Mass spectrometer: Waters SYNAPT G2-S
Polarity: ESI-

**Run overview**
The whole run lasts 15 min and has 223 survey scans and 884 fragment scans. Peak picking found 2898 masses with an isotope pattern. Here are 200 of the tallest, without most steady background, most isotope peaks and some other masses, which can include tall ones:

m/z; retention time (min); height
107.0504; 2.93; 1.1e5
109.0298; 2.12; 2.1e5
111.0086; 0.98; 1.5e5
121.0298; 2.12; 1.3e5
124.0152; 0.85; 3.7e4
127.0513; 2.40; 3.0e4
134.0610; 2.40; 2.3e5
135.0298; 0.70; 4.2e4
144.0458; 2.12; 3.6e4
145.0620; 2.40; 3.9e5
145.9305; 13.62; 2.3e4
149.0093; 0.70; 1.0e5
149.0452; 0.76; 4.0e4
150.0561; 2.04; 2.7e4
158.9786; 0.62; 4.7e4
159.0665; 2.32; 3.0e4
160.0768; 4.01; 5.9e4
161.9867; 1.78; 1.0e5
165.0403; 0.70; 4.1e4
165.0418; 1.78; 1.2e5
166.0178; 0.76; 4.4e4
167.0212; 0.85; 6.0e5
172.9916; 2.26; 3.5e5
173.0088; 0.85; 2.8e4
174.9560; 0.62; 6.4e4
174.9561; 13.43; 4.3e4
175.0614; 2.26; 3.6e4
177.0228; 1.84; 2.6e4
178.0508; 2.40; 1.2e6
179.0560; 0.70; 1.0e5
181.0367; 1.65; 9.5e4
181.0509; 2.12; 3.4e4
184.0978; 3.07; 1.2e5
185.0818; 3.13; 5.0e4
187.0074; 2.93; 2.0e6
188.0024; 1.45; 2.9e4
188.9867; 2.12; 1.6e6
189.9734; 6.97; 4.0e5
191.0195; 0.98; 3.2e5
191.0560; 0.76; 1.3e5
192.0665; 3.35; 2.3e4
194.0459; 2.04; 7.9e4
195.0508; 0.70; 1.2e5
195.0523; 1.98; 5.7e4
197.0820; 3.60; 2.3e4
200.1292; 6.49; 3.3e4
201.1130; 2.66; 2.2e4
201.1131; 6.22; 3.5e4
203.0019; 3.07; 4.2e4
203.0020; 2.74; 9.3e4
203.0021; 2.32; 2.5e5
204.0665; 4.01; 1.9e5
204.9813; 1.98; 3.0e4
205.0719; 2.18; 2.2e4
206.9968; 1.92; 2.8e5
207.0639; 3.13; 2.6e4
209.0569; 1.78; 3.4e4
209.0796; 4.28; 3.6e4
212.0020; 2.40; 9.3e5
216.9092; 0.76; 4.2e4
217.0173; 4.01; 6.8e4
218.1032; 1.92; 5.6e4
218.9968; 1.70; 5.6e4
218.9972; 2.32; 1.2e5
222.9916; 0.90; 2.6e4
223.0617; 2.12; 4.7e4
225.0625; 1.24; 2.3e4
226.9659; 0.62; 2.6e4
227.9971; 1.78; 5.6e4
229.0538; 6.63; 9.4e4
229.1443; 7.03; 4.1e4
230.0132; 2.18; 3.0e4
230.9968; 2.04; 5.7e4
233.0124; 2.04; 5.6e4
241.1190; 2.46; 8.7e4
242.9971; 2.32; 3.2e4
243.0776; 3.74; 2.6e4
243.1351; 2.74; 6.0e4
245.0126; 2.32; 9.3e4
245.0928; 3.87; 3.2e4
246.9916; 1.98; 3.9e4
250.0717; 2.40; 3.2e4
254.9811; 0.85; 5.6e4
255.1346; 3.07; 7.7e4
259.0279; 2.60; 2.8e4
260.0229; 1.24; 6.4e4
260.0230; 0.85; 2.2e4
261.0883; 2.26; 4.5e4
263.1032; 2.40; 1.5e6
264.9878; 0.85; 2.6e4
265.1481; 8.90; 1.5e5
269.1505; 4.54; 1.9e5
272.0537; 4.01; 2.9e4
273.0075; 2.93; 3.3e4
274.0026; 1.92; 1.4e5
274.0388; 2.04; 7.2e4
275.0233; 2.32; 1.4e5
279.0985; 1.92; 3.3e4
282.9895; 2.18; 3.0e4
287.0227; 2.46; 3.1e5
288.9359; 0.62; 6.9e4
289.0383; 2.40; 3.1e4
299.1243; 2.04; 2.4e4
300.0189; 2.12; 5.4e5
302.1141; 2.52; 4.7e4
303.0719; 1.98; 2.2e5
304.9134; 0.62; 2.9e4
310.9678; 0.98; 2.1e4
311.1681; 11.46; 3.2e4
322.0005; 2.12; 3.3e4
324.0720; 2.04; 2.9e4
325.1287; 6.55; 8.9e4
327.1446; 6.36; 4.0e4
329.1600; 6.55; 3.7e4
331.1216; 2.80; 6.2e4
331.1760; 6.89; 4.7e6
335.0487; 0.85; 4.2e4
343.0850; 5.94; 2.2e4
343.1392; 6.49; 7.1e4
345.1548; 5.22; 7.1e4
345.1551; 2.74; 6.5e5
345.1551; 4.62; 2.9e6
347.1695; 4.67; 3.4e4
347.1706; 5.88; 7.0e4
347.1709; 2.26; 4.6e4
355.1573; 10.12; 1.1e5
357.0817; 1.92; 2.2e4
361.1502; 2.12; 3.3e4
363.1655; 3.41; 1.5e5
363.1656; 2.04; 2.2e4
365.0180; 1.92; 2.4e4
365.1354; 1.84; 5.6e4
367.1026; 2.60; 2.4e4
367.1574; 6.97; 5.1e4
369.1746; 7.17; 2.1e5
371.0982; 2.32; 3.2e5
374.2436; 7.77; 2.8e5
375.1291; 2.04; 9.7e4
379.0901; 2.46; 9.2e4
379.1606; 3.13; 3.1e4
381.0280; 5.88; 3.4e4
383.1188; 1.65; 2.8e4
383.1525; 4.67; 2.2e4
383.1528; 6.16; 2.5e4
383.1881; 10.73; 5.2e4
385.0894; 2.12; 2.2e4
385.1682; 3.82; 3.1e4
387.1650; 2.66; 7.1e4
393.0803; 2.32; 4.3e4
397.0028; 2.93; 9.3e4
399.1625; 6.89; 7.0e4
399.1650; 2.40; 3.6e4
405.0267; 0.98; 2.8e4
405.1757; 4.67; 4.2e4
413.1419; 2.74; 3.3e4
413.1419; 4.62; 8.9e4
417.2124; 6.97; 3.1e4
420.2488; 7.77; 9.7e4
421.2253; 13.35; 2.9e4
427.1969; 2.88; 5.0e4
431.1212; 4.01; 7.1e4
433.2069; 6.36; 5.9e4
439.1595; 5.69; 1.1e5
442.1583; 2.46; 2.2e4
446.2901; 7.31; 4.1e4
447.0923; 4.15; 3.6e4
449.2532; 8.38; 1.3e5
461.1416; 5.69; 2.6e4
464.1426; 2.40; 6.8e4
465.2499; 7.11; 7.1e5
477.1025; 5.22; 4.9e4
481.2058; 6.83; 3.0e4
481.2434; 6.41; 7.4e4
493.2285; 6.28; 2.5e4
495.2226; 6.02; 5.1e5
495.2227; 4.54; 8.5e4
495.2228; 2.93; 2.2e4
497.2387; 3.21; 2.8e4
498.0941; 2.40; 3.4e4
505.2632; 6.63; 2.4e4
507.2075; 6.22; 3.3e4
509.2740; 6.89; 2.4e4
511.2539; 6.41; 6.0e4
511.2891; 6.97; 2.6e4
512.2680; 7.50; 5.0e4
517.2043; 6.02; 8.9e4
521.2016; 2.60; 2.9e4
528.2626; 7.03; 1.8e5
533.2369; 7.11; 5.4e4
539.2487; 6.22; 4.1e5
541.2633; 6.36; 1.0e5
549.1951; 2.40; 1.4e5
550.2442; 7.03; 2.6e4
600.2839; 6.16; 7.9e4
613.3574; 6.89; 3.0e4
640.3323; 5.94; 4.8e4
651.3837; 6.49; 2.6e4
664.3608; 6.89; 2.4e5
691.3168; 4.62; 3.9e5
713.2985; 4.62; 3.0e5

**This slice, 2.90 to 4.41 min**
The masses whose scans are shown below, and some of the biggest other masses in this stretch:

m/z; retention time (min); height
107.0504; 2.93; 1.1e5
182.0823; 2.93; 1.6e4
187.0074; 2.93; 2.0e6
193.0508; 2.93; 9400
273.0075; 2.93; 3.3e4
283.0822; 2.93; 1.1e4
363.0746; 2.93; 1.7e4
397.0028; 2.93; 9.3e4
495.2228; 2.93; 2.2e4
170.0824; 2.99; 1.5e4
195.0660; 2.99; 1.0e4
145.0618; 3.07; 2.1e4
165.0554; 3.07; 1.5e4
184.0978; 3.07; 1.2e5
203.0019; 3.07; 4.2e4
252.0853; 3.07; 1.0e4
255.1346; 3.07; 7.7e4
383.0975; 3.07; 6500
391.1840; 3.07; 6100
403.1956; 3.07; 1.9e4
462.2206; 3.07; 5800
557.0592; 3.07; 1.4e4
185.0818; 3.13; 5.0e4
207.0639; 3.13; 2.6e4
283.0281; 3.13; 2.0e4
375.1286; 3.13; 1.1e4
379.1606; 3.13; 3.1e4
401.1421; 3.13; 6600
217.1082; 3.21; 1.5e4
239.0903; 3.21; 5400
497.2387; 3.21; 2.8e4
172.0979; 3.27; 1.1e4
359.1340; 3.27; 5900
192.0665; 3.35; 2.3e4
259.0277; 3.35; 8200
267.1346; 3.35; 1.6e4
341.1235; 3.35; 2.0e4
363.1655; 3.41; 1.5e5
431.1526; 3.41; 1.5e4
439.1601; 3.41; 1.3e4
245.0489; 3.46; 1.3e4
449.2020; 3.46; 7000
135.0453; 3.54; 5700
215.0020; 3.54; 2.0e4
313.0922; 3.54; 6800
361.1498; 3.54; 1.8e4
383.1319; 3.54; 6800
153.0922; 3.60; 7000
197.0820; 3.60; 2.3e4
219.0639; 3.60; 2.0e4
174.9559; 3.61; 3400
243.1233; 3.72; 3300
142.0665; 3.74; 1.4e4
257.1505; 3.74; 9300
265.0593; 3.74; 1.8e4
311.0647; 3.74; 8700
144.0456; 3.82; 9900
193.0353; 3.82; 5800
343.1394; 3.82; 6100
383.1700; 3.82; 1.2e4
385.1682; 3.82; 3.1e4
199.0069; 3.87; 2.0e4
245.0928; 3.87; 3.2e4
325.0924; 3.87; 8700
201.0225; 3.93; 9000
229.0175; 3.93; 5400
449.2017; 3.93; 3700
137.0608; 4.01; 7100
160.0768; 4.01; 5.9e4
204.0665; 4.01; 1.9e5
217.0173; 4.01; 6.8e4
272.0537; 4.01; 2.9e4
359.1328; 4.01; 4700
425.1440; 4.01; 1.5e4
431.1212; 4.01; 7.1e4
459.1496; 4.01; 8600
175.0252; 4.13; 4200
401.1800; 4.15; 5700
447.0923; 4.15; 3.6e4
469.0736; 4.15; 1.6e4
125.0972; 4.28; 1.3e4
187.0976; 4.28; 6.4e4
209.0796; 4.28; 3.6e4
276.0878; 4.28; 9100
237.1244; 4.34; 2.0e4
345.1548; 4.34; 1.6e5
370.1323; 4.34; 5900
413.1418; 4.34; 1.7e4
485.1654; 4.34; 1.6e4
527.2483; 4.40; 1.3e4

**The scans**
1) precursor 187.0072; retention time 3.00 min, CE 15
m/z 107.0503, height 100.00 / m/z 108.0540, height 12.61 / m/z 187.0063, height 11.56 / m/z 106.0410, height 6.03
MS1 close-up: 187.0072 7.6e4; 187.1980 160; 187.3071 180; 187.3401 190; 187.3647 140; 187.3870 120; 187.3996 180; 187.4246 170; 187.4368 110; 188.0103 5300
Ion C7H7O4S-, likely [M-H]- of C7H8O4S; structure open. This scan alone may not settle the call.
Peaks:
m/z 107.0503 C7H7O- loss of SO3
m/z 187.0063 C7H7O4S- (precursor)
Possible structures for C7H8O4S [M-H]- (probability):
p-Cresol sulfate, Cc1ccc(OS(=O)(=O)O)cc1 (37%)
o-cresol sulfate, Cc1ccccc1OS(=O)(=O)O (4%)
(3-methylphenyl) hydrogen sulfate, Cc1cccc(OS(=O)(=O)O)c1 (4%)
not listed (55%)

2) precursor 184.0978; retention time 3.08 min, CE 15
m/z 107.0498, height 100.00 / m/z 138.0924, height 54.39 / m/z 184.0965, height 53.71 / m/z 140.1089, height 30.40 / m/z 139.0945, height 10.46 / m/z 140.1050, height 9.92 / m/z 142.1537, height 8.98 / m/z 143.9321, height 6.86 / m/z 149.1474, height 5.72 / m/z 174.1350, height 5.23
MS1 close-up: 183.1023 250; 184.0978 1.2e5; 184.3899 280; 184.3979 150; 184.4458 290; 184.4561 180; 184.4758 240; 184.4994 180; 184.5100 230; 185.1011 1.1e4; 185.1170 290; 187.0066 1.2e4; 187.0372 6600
The ion is C9H14NO3-.
Peaks:
m/z 107.0498 C7H7O- loss of C2H7NO2
m/z 138.0924 C8H12NO- loss of CH2O2
m/z 140.1089 C8H14NO- loss of CO2
m/z 184.0965 C9H14NO3- (precursor)

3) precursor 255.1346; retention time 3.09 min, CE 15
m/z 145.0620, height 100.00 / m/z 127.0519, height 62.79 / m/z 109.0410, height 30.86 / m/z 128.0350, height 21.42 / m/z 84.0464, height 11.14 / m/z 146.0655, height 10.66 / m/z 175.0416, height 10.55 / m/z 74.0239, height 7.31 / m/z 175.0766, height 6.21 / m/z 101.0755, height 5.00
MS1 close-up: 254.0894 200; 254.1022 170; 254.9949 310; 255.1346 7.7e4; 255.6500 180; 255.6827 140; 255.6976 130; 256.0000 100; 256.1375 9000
Ion C12H19N2O4-, likely [M-H]- of C12H20N2O4; structure open. Likely class: Carboxylic acids and derivatives.
Peaks:
m/z 74.0239 C2H4NO2-
m/z 84.0464 C4H6NO-
m/z 109.0410 C5H5N2O-
m/z 127.0519 C5H7N2O2-
m/z 128.0350 C5H6NO3-
m/z 145.0620 C5H9N2O3-
m/z 175.0766 C11H11O2-
Possible structures for C12H20N2O4 [M-H]- (probability):
5-amino-2-(hept-3-enoylamino)-5-oxopentanoic acid, CCCC=CCC(=O)NC(CCC(N)=O)C(=O)O (in silico) (14%)
N(2)-[(2E)-3-methylhex-2-enoyl]-glutamine, CCCC(C)=CC(=O)NC(CCC(N)=O)C(=O)O (11%)
not listed (75%)

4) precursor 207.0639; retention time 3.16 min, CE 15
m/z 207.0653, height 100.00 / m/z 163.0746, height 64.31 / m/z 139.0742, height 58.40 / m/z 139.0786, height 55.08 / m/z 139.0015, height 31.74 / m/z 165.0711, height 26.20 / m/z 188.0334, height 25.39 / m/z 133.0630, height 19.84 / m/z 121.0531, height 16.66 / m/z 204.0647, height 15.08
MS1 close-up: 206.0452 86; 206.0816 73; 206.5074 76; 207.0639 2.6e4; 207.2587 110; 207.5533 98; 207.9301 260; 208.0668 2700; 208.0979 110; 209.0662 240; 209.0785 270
The ion is C9H12NaO4-. This ion alone may not settle the call.
Peaks:
m/z 133.0630 C7H10NaO- loss of C2H2O3
m/z 139.0015 C4H4NaO4- loss of C5H8
m/z 163.0746 C8H12NaO2- loss of CO2
m/z 207.0653 C9H12NaO4- (precursor)

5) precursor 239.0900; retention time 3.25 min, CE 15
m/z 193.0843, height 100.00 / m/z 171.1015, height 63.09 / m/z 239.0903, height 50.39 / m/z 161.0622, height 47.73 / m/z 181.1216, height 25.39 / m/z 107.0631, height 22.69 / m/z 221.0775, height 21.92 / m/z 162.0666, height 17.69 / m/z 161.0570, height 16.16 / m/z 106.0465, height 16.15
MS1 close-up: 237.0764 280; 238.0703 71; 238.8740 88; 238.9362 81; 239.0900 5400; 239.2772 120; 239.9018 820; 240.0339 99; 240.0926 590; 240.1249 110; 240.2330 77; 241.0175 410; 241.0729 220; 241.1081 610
The ion is C10H16NaO5-. This ion alone may not settle the call.
Peaks:
m/z 161.0622 C10H9O2-
m/z 193.0843 C9H14NaO3- loss of CH2O2
m/z 239.0903 C10H16NaO5- (precursor)

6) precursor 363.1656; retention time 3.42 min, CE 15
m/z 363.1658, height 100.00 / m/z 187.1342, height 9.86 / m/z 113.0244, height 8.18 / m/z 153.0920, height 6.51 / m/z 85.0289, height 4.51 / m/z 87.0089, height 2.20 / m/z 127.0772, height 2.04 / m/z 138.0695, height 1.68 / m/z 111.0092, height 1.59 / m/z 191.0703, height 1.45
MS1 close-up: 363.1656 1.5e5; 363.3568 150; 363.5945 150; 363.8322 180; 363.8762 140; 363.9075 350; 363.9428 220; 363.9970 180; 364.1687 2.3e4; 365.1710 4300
Ion C16H27O9-, likely [M-H]- of C16H28O9; structure open.
Peaks:
m/z 85.0289 C4H5O2-
m/z 87.0089 C3H3O3-
m/z 111.0092 C5H3O3-
m/z 113.0244 C5H5O3-
m/z 127.0772 C7H11O2-
m/z 153.0920 C9H13O2-
m/z 187.1342 C10H19O3-
m/z 191.0703 C11H11O3-
m/z 363.1658 C16H27O9- (precursor)

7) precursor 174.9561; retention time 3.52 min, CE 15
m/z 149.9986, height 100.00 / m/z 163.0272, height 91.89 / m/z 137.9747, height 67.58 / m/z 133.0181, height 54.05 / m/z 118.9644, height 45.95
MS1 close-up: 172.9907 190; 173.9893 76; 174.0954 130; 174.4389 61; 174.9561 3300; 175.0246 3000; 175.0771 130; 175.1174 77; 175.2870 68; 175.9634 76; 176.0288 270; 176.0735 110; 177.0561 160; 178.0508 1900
Reads as inorganic or metal-containing ion. This scan alone may not settle the call. The spectrum may be mixed.

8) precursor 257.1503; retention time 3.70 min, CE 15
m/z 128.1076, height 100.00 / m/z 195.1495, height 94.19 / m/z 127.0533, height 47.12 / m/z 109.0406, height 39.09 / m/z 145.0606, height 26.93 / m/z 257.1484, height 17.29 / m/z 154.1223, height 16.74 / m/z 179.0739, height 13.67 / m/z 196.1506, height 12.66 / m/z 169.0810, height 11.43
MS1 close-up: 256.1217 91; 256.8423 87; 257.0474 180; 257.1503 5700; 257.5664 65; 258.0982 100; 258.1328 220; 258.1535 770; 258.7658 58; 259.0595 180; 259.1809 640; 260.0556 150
[M-H]- of C12H22N2O4; best candidate, uncertain: Gln-C7:0, CCCCCCC(=O)NC(CCC(N)=O)C(=O)O. Likely class: Carboxylic acids and derivatives. This scan alone may not settle the call.
Peaks:
m/z 109.0406 C5H5N2O-
m/z 128.1076 C7H14NO-
m/z 145.0606 C5H9N2O3-
m/z 195.1495 C11H19N2O- loss of CH2O3
m/z 257.1484 C12H21N2O4- (precursor)
Possible structures for C12H22N2O4 [M-H]- (probability):
Gln-C7:0, CCCCCCC(=O)NC(CCC(N)=O)C(=O)O (70%)
4-methylhexanoylglutamine, CCC(C)CCC(=O)NC(CCC(N)=O)C(=O)O (5%)
not listed (25%)

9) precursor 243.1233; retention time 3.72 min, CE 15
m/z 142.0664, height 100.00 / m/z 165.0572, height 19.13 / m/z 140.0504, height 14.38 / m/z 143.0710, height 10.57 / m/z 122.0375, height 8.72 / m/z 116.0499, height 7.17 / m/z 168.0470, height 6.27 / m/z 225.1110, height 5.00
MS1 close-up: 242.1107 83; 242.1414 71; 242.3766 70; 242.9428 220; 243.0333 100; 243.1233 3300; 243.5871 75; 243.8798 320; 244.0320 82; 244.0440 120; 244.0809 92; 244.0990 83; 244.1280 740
The ion is C12H19O5-. This scan alone may not settle the call. Some main peaks are unassigned, so the spectrum may be mixed.

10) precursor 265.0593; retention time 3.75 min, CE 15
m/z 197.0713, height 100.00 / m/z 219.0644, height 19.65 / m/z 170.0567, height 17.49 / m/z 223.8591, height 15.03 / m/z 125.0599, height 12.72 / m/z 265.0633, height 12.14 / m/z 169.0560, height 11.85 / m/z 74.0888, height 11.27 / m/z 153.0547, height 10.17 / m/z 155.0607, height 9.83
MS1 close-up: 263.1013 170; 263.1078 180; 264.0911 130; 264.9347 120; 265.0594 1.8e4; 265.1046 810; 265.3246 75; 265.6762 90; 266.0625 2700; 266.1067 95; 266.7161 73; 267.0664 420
Ion C13H10N2NaO3-, likely [M+Na-2H]- of C13H12N2O3; structure open. This ion alone may not settle the call.
Peaks:
m/z 155.0607 C10H7N2-

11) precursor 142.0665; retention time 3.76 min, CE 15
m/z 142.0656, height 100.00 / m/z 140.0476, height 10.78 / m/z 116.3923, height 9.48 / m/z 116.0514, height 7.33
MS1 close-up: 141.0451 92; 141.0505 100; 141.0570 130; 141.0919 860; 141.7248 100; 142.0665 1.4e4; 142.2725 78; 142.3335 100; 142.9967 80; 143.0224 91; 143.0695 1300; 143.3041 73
The ion is C10H8N-. This scan alone may not settle the call.

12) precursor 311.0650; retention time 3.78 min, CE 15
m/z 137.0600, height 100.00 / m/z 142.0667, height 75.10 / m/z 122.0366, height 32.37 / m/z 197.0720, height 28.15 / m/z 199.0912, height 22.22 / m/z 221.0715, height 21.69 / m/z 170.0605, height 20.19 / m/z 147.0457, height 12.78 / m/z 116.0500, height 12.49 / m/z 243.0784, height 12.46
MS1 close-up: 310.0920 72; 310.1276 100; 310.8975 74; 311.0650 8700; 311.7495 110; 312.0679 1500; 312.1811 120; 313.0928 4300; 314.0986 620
Appears at about the same time as scan 10, and together they fit one molecule, C13H12N2O3, as [M+Na-2H]- there and [M-H+HCOONa]- here. The ion is then C14H12N2NaO5-.
Peaks:
m/z 116.0500 C8H6N-
m/z 137.0600 C8H9O2-
m/z 142.0667 C10H8N-
m/z 147.0457 C9H7O2-
m/z 170.0605 C11H8NO-
m/z 197.0720 C12H9N2O-
m/z 243.0784 C13H11N2O3- loss of CHNaO2

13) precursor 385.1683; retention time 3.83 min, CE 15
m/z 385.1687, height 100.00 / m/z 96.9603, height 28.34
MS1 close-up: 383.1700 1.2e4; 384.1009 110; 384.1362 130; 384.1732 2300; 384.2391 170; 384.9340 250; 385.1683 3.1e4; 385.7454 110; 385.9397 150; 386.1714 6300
Best ion formula, uncertain: C19H29O6S-. Likely class: Steroids and steroid derivatives. This scan alone may not settle the call.
Peaks:
m/z 96.9603 HO4S-
m/z 385.1687 C19H29O6S- (precursor)
Possible structures for C19H30O6S [M-H]- (probability):
CC12CCC(OS(=O)(=O)O)CC1=CCC1C2CCC2(C)C(O)C(O)CC12 (8%)
11-beta-Hydroxyandrosterone-3-sulfate, CC12CC(O)C3C(CCC4CC(OS(=O)(=O)O)CCC43C)C1CCC2=O (7%)
not listed (85%)

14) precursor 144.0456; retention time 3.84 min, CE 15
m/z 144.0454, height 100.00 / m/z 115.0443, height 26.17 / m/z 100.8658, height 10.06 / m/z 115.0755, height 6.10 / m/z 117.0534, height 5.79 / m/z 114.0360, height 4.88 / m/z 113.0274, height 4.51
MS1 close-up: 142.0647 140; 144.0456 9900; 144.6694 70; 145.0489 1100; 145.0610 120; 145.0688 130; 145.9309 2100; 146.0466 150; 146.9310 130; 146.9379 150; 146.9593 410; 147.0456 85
Ion C9H6NO-, likely [M-H]- of C9H7NO; structure open.
Possible structures for C9H7NO [M-H]- (probability):
Indole-4-carboxaldehyde, O=Cc1cccc2[nH]ccc12 (16%)
Indole-3-carboxaldehyde, O=Cc1c[nH]c2ccccc12 (8%)
OC=c1ccc2c(c1)N=CC=2 (6%)
not listed (70%)

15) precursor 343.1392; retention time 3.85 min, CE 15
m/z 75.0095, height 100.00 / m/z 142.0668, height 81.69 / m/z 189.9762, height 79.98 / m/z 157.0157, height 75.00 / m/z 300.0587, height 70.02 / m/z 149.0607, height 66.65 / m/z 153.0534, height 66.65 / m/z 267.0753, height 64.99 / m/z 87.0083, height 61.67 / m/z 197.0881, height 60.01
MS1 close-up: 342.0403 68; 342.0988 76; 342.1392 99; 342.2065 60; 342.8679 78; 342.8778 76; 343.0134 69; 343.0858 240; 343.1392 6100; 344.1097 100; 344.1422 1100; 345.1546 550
Best ion formula, uncertain: C16H23O8-. This scan alone may not settle the call. Some main peaks are unassigned, so the spectrum may be mixed.

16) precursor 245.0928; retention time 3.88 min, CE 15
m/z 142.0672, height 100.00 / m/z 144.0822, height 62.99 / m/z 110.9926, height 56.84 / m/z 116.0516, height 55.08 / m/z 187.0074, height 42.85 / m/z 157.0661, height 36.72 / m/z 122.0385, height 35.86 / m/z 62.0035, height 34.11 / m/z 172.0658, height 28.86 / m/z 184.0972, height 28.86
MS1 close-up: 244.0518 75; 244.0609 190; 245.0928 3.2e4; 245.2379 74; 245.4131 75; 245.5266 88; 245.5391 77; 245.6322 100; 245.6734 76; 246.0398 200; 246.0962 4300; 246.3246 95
Best ion formula, uncertain: C13H13N2O3-.

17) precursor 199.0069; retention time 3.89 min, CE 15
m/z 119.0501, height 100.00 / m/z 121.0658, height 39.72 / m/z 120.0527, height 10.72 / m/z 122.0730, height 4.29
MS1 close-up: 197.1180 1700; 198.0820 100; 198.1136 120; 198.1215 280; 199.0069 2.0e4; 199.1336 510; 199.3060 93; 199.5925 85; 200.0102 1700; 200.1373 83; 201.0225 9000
Best ion formula, uncertain: C8H7O4S-. This ion alone may not settle the call.
Peaks:
m/z 119.0501 C8H7O- loss of SO3

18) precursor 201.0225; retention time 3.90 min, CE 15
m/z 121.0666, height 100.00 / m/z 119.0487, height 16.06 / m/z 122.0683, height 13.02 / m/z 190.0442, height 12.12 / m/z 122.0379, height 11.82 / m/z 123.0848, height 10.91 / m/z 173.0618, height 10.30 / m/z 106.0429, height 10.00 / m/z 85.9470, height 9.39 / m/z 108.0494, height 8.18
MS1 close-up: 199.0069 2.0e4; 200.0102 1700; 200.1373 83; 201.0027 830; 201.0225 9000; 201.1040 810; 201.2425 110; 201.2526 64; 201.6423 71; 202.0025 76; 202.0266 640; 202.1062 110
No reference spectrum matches. Candidate ion formulas, none certain: C8H9O4S- 0.53. Top candidate: [M-H]- of C8H10O4S. Neutral losses: SO3 to 121.0666.

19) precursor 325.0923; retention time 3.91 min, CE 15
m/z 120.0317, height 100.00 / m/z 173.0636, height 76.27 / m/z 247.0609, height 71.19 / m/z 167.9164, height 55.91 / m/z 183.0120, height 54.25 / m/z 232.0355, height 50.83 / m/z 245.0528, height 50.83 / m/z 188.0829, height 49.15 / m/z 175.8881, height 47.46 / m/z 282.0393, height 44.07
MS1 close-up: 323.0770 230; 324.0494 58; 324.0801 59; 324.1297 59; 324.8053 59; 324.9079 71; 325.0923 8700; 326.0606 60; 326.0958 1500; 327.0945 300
Best ion formula, uncertain: C15H17O8-. Some main peaks are unassigned, so the spectrum may be mixed.

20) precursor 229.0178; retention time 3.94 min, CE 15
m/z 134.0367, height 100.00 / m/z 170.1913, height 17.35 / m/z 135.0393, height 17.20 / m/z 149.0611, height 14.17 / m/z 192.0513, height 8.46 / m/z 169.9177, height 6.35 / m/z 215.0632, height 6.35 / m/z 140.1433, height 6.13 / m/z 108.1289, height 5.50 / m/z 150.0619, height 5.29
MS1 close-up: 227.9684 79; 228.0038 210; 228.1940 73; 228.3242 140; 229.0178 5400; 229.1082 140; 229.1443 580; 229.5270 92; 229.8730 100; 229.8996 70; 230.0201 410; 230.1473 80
Ion C9H9O5S-, likely [M-H]- of C9H10O5S; structure open. This scan alone may not settle the call.
Peaks:
m/z 149.0611 C9H9O2- loss of SO3
Possible structures for C9H10O5S [M-H]- (probability):
CC=Cc1cc(O)cc(OS(=O)(=O)O)c1 (in silico) (13%)
not listed (87%)

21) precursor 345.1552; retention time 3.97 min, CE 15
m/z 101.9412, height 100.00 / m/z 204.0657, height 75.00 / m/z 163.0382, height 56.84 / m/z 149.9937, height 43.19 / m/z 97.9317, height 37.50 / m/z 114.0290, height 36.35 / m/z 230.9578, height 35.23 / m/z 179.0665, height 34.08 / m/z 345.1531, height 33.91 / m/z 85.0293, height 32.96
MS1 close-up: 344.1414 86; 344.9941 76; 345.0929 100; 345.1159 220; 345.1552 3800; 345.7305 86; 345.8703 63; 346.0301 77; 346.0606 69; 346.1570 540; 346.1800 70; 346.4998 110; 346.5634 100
Best ion formula, uncertain: C16H25O8-. This scan alone may not settle the call. Some main peaks are unassigned, so the spectrum may be mixed.

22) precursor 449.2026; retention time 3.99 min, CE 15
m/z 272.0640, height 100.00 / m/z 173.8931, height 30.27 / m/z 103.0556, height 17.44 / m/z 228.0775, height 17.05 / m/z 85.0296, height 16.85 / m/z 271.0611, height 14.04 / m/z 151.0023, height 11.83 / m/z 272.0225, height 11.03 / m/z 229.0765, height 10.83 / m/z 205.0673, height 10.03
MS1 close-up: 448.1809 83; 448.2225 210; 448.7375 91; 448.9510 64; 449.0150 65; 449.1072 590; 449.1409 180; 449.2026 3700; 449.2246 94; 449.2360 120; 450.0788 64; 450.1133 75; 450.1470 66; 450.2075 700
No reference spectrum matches. No formula scored well.

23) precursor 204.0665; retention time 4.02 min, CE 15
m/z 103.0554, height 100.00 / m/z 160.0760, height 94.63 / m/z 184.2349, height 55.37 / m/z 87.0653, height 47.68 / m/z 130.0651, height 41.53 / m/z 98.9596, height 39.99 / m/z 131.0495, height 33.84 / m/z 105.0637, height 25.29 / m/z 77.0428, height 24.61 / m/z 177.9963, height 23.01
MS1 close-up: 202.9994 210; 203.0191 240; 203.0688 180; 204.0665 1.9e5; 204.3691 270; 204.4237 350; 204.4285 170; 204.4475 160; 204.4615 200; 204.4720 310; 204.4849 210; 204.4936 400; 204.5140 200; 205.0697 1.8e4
Best ion formula, uncertain: C11H10NO3-. Some main peaks are unassigned, so the spectrum may be mixed.

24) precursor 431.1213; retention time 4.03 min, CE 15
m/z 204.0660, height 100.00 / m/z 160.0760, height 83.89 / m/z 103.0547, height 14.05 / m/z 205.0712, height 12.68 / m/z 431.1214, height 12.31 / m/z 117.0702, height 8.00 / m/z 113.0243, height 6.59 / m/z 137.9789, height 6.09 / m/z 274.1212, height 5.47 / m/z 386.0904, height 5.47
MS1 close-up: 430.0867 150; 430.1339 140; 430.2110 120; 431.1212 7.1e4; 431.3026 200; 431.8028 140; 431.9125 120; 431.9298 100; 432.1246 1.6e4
Comes out with scan 23, and the two masses fit one molecule, C11H11NO3, as [M-H]- there and [2M+Na-2H]- here. Going by this scan only: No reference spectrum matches. Candidate ion formulas, none certain: C20H23N4O3S2- 0.09.

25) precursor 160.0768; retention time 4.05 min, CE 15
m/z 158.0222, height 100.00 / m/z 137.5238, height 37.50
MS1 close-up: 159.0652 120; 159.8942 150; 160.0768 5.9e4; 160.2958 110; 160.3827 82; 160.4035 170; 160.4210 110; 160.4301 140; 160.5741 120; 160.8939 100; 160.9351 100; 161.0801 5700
Comes out with scan 23, which has this ion among its fragments, so it may be a piece broken off in the ion source. Without that clue: Best ion formula, uncertain: C10H10NO-. This scan alone may not settle the call. Some main peaks are unassigned, so the spectrum may be mixed.

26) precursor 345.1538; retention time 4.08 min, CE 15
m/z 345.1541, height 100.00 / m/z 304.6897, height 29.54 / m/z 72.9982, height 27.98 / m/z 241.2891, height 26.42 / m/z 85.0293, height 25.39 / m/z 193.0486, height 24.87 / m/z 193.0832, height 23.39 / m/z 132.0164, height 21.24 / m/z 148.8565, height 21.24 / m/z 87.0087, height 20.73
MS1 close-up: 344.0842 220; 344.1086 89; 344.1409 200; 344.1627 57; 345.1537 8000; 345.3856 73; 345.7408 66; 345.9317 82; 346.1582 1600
Best ion formula, uncertain: C16H25O8-. This scan alone may not settle the call. Some main peaks are unassigned, so the spectrum may be mixed.

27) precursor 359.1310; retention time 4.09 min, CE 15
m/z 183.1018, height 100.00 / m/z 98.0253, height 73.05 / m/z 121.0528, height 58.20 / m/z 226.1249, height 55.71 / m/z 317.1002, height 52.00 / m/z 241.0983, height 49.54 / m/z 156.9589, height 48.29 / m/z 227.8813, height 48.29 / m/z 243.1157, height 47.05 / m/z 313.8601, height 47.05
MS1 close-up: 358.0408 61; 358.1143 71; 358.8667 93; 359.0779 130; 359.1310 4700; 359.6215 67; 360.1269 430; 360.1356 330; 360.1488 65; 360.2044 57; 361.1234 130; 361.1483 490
Best ion formula, uncertain: C16H23O9-. This scan alone may not settle the call. Some main peaks are unassigned, so the spectrum may be mixed.

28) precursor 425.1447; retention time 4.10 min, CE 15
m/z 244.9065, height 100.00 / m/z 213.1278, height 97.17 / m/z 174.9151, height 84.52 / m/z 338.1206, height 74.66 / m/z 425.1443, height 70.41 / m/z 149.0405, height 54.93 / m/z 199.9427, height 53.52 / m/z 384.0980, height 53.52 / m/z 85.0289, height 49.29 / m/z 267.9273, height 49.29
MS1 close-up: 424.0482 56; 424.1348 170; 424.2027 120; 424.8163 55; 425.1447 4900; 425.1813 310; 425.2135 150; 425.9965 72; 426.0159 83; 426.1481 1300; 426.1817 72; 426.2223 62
Best ion formula, uncertain: C20H25O10-. This scan alone may not settle the call. Some main peaks are unassigned, so the spectrum may be mixed.

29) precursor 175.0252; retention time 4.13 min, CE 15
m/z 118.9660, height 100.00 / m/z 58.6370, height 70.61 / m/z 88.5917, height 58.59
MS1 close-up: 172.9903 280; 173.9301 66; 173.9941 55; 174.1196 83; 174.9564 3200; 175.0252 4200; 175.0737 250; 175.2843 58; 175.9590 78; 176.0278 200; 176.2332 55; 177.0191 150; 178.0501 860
Best ion formula, uncertain: C6H7O6-. This scan alone may not settle the call. Some main peaks are unassigned, so the spectrum may be mixed. The spectrum may be mixed.

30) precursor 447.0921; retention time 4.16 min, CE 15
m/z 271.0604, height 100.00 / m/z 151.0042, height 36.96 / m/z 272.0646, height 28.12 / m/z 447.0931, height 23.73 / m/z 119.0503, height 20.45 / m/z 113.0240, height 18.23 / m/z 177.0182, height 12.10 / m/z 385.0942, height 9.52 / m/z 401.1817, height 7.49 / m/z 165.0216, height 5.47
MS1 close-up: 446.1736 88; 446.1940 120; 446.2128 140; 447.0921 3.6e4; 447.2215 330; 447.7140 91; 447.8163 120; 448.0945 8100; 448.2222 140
Ion C21H19O11-, likely [M-H]- of C21H20O11; structure open.
Peaks:
m/z 113.0240 C5H5O3-
m/z 119.0503 C8H7O-
m/z 177.0182 C9H5O4-
m/z 271.0604 C15H11O5-
m/z 385.0942 C20H17O8- loss of CH2O3
m/z 447.0931 C21H19O11- (precursor)
Possible structures for C21H20O11 [M-H]- (probability):
O=C1CC(c2ccc(O)cc2)Oc2cc(OC3OC(C(=O)O)C(O)C(O)C3O)cc(O)c21 (43%)
Naringenin 4'-O-glucuronide, O=C1CC(c2ccc(OC3OC(C(=O)O)C(O)C(O)C3O)cc2)Oc2cc(O)cc(O)c21 (9%)
not listed (48%)

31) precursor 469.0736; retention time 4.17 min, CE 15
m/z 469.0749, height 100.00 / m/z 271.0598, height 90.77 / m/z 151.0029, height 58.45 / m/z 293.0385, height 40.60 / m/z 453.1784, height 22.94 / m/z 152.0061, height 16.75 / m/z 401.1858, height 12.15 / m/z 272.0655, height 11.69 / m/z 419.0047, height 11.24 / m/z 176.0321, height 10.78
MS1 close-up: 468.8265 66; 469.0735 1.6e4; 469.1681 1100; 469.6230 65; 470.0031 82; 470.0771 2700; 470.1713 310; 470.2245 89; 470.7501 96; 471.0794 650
Elutes with scan 30, and together they fit one molecule, C21H20O11, as [M-H]- there and [M+Na-2H]- here. So this ion is probably C21H18NaO11-.

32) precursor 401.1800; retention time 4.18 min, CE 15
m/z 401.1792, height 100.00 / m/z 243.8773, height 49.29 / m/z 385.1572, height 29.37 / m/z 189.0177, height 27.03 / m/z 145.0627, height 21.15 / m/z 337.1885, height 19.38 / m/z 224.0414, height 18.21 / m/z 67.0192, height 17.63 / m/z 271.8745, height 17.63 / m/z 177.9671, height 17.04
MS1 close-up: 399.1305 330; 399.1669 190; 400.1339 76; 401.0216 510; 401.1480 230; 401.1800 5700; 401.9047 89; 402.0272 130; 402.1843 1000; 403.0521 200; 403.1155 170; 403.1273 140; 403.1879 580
Best ion formula, uncertain: C19H29O9-. This ion alone may not settle the call. Some main peaks are unassigned, so the spectrum may be mixed.

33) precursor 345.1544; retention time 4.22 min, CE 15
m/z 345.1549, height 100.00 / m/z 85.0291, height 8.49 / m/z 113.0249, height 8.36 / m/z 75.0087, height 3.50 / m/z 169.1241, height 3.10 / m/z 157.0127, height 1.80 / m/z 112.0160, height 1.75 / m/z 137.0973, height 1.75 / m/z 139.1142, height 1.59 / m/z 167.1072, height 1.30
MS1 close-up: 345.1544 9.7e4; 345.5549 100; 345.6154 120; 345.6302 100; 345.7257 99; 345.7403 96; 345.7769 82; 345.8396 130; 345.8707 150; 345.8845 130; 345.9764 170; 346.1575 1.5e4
Ion C16H25O8-, likely [M-H]- of C16H26O8; structure open.
Peaks:
m/z 75.0087 C2H3O3-
m/z 85.0291 C4H5O2-
m/z 113.0249 C5H5O3-
m/z 137.0973 C9H13O-
m/z 139.1142 C9H15O-
m/z 167.1072 C10H15O2-
m/z 169.1241 C10H17O2-
m/z 345.1549 C16H25O8- (precursor)

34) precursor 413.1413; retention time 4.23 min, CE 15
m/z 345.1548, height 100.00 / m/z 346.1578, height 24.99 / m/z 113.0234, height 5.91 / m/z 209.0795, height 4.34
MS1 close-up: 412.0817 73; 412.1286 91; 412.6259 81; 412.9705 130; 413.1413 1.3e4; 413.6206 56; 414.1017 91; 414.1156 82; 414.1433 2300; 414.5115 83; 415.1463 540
Comes out with scan 33, and the two masses fit one molecule, C16H26O8, as [M-H]- there and [M-H+HCOONa]- here. That would make the ion C17H26NaO10-.
Peaks:
m/z 209.0795 C9H14NaO4-

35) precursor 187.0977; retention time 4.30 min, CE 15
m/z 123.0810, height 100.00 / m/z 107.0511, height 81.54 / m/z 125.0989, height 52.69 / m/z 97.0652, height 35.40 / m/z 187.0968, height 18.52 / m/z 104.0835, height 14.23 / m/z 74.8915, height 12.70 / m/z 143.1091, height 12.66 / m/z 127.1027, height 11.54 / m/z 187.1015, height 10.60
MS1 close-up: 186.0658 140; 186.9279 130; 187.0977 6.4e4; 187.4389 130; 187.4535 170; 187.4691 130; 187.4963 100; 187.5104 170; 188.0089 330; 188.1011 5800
Ion C9H15O4-, likely [M-H]- of C9H16O4; structure open. Likely class: Fatty Acyls.
Peaks:
m/z 97.0652 C6H9O- loss of C3H6O3
m/z 107.0511 C7H7O-
m/z 123.0810 C8H11O- loss of CH2O2 + H2O
m/z 143.1091 C8H15O2- loss of CO2
m/z 187.0968 C9H15O4- (precursor)
Possible structures for C9H16O4 [M-H]- (probability):
Azelaic acid, O=C(O)CCCCCCCC(=O)O (17%)
not listed (83%)

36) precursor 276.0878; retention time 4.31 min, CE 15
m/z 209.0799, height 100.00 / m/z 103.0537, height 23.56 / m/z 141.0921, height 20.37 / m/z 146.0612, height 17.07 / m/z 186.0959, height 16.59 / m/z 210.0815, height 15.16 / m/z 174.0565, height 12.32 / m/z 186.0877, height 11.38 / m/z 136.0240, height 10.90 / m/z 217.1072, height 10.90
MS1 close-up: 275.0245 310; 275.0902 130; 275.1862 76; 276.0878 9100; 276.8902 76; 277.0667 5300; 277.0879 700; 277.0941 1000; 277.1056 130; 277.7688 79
Best ion formula, uncertain: C14H14NO5-. This scan alone may not settle the call.

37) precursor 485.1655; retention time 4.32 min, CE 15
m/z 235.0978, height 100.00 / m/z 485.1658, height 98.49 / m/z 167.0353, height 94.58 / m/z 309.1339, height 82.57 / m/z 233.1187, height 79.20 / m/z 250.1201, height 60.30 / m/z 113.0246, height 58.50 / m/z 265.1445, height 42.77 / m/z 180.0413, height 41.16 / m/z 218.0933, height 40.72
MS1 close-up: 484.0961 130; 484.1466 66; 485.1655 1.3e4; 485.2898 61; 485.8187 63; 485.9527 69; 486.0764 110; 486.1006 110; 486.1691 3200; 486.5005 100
Ion C22H29O12-, likely [M-H]- of C22H30O12; structure open.
Peaks:
m/z 113.0246 C5H5O3-
m/z 167.0353 C8H7O4-
m/z 233.1187 C14H17O3-
m/z 235.0978 C13H15O4-
m/z 265.1445 C15H21O4-
m/z 309.1339 C16H21O6-
m/z 485.1658 C22H29O12- (precursor)

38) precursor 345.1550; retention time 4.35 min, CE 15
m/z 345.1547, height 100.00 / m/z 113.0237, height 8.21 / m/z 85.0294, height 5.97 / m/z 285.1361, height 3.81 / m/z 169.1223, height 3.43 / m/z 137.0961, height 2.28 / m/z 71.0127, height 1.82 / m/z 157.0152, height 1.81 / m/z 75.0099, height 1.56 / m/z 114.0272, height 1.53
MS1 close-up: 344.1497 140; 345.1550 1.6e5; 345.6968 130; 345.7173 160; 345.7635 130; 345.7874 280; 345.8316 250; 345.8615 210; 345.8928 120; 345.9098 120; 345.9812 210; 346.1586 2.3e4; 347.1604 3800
Best ion formula, uncertain: C16H25O8-.
Peaks:
m/z 71.0127 C3H3O2-
m/z 75.0099 C2H3O3-
m/z 85.0294 C4H5O2-
m/z 113.0237 C5H5O3-
m/z 137.0961 C9H13O-
m/z 157.0152 C6H5O5-
m/z 169.1223 C10H17O2-
m/z 285.1361 C14H21O6- loss of C2H4O2
m/z 345.1547 C16H25O8- (precursor)

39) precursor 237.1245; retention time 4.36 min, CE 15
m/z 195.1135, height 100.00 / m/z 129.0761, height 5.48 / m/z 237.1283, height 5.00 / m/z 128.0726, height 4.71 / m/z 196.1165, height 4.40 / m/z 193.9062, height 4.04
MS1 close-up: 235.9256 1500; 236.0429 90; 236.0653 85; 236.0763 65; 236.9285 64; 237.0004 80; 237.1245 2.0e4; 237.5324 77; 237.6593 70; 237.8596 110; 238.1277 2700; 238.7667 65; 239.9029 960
Ion C12H17N2O3-, likely [M-H]- of C12H18N2O3; structure open. This scan alone may not settle the call.
Peaks:
m/z 128.0726 C6H10NO2-
m/z 195.1135 C10H15N2O2- loss of C2H2O

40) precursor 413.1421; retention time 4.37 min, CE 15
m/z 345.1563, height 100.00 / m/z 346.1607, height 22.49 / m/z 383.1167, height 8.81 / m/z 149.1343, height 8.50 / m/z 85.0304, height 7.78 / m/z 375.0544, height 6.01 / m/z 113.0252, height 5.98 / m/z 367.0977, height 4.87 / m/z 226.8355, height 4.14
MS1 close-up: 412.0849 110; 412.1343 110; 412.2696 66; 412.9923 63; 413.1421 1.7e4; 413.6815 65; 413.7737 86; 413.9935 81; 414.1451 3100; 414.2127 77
Elutes with scan 33, and the two masses fit one molecule, C16H26O8, as [M-H]- there and [M-H+HCOONa]- here. So this ion is probably C17H26NaO10-.
Peaks:
m/z 85.0304 C4H5O2-
m/z 113.0252 C5H5O3-
m/z 149.1343 C11H17-

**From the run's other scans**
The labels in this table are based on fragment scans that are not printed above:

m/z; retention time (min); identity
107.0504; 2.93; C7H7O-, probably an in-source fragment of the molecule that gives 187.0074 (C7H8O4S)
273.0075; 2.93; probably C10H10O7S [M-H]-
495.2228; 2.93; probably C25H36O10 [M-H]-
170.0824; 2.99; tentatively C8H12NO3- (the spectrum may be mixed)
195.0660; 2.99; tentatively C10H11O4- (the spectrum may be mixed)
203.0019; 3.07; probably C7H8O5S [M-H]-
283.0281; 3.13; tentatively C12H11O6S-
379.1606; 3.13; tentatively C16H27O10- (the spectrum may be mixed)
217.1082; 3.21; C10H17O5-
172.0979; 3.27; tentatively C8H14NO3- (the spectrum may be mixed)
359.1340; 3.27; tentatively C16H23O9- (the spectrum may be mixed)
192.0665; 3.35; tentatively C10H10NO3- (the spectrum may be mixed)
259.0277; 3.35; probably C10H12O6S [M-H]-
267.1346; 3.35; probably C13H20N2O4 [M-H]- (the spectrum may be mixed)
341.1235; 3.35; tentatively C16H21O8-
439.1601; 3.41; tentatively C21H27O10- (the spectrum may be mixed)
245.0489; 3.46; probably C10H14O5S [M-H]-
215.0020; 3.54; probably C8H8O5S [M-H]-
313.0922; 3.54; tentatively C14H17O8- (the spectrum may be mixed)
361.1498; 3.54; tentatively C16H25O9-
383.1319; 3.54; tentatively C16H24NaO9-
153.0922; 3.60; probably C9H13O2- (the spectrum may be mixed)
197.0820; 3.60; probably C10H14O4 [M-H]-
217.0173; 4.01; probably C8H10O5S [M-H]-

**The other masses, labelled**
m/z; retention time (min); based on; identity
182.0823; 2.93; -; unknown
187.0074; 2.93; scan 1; probably C7H8O4S [M-H]-
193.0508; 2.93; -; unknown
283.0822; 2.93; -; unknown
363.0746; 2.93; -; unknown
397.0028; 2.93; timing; probably [2M+Na-2H]- of the molecule that gives 187.0074 (C7H8O4S)
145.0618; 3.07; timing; probably an in-source fragment of the molecule that gives 255.1346 (C12H20N2O4)
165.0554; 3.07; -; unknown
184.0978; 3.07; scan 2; C9H14NO3-, which with 252.0853 and 391.1840 fits [M-H]- of C9H15NO3
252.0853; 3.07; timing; probably [M-H+HCOONa]- of the molecule that gives 184.0978 (C9H15NO3)
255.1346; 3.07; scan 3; probably C12H20N2O4 [M-H]-
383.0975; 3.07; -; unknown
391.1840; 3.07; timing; probably [2M+Na-2H]- of the molecule that gives 184.0978 (C9H15NO3)
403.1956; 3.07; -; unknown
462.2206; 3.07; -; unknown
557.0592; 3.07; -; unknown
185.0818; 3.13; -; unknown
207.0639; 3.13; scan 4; probably C9H12NaO4-
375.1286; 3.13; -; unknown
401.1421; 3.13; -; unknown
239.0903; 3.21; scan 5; probably C10H16NaO5-
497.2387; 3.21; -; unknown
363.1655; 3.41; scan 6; probably C16H28O9 [M-H]-
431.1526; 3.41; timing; probably [M-H+HCOONa]- of the molecule that gives 363.1655 (C16H28O9)
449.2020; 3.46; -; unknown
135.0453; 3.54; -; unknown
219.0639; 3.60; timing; probably [M+Na-2H]- of the molecule that gives 197.0820 (C10H14O4)
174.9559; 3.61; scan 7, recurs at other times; probably an inorganic or metal-containing ion (perhaps background, or a peak's tail)
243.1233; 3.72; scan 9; probably C12H19O5- (the spectrum may be mixed)
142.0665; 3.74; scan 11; probably C10H8N-
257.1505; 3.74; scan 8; tentatively Gln-C7:0, C12H22N2O4 [M-H]-
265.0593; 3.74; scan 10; probably C13H12N2O3 [M+Na-2H]-
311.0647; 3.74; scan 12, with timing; probably [M-H+HCOONa]- of the molecule that gives 265.0593 (C13H12N2O3)
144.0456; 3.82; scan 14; probably C9H7NO [M-H]-
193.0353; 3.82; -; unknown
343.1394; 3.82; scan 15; tentatively C16H23O8- (the spectrum may be mixed)
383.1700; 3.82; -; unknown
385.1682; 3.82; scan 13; tentatively C19H29O6S-
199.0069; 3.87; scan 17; tentatively C8H7O4S-
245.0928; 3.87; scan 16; tentatively C13H13N2O3-
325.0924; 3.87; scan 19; tentatively C15H17O8- (the spectrum may be mixed)
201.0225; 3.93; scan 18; unknown
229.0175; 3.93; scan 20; probably C9H10O5S [M-H]-
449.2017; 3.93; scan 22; unknown
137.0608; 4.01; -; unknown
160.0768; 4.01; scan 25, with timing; C10H10NO-, probably an in-source fragment of the molecule that gives 204.0665 (tentatively C11H11NO3)
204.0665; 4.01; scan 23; tentatively C11H10NO3- (the spectrum may be mixed), which with 272.0537, 431.1212 and 160.0768 fits [M-H]- of C11H11NO3
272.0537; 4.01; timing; probably [M-H+HCOONa]- of the molecule that gives 204.0665 (tentatively C11H11NO3)
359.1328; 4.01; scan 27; tentatively C16H23O9- (the spectrum may be mixed)
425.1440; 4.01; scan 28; tentatively C20H25O10- (the spectrum may be mixed)
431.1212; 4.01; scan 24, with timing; probably [2M+Na-2H]- of the molecule that gives 204.0665 (tentatively C11H11NO3)
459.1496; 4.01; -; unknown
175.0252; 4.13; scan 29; tentatively C6H7O6- (the spectrum may be mixed)
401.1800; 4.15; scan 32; tentatively C19H29O9- (the spectrum may be mixed)
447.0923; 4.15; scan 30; probably C21H20O11 [M-H]-
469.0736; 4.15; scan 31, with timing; probably [M+Na-2H]- of the molecule that gives 447.0923 (C21H20O11)
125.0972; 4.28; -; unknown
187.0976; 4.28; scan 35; probably C9H16O4 [M-H]-
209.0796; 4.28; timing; probably [M+Na-2H]- of the molecule that gives 187.0976 (C9H16O4)
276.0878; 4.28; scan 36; tentatively C14H14NO5-
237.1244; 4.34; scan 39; probably C12H18N2O3 [M-H]-
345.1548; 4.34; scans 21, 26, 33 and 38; probably C16H26O8 [M-H]-
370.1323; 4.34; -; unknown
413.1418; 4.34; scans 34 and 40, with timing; probably [M-H+HCOONa]- of the molecule that gives 345.1548 (C16H26O8)
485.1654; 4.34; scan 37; probably C22H30O12 [M-H]-
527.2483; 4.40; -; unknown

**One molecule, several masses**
- At 2.93 min, 3 masses probably come from one molecule, C7H8O4S: 187.0074 [M-H]-, 397.0028 [2M+Na-2H]- and 107.0504 fragment.
- At 3.07 min, 2 masses probably come from one molecule, C12H20N2O4: 255.1346 [M-H]- and 145.0618 fragment.
- At 3.07 min, 3 masses probably come from one molecule, C9H15NO3: 184.0978 [M-H]-, 252.0853 [M-H+HCOONa]- and 391.1840 [2M+Na-2H]-.
- At 3.41 min, 2 masses probably come from one molecule, C16H28O9: 363.1655 [M-H]- and 431.1526 [M-H+HCOONa]-.
- At 3.60 min, 2 masses probably come from one molecule, C10H14O4: 197.0820 [M-H]- and 219.0639 [M+Na-2H]-.
- At 3.74 min, 2 masses probably come from one molecule, C13H12N2O3: 265.0593 [M+Na-2H]- and 311.0647 [M-H+HCOONa]-.
- At 4.01 min, 4 masses probably come from one molecule, C11H11NO3: 204.0665 [M-H]-, 272.0537 [M-H+HCOONa]-, 431.1212 [2M+Na-2H]- and 160.0768 fragment.
- At 4.15 min, 2 masses probably come from one molecule, C21H20O11: 447.0923 [M-H]- and 469.0736 [M+Na-2H]-.
- At 4.28 min, 2 masses probably come from one molecule, C9H16O4: 187.0976 [M-H]- and 209.0796 [M+Na-2H]-.
- At 4.34 min, 2 masses probably come from one molecule, C16H26O8: 345.1548 [M-H]- and 413.1418 [M-H+HCOONa]-.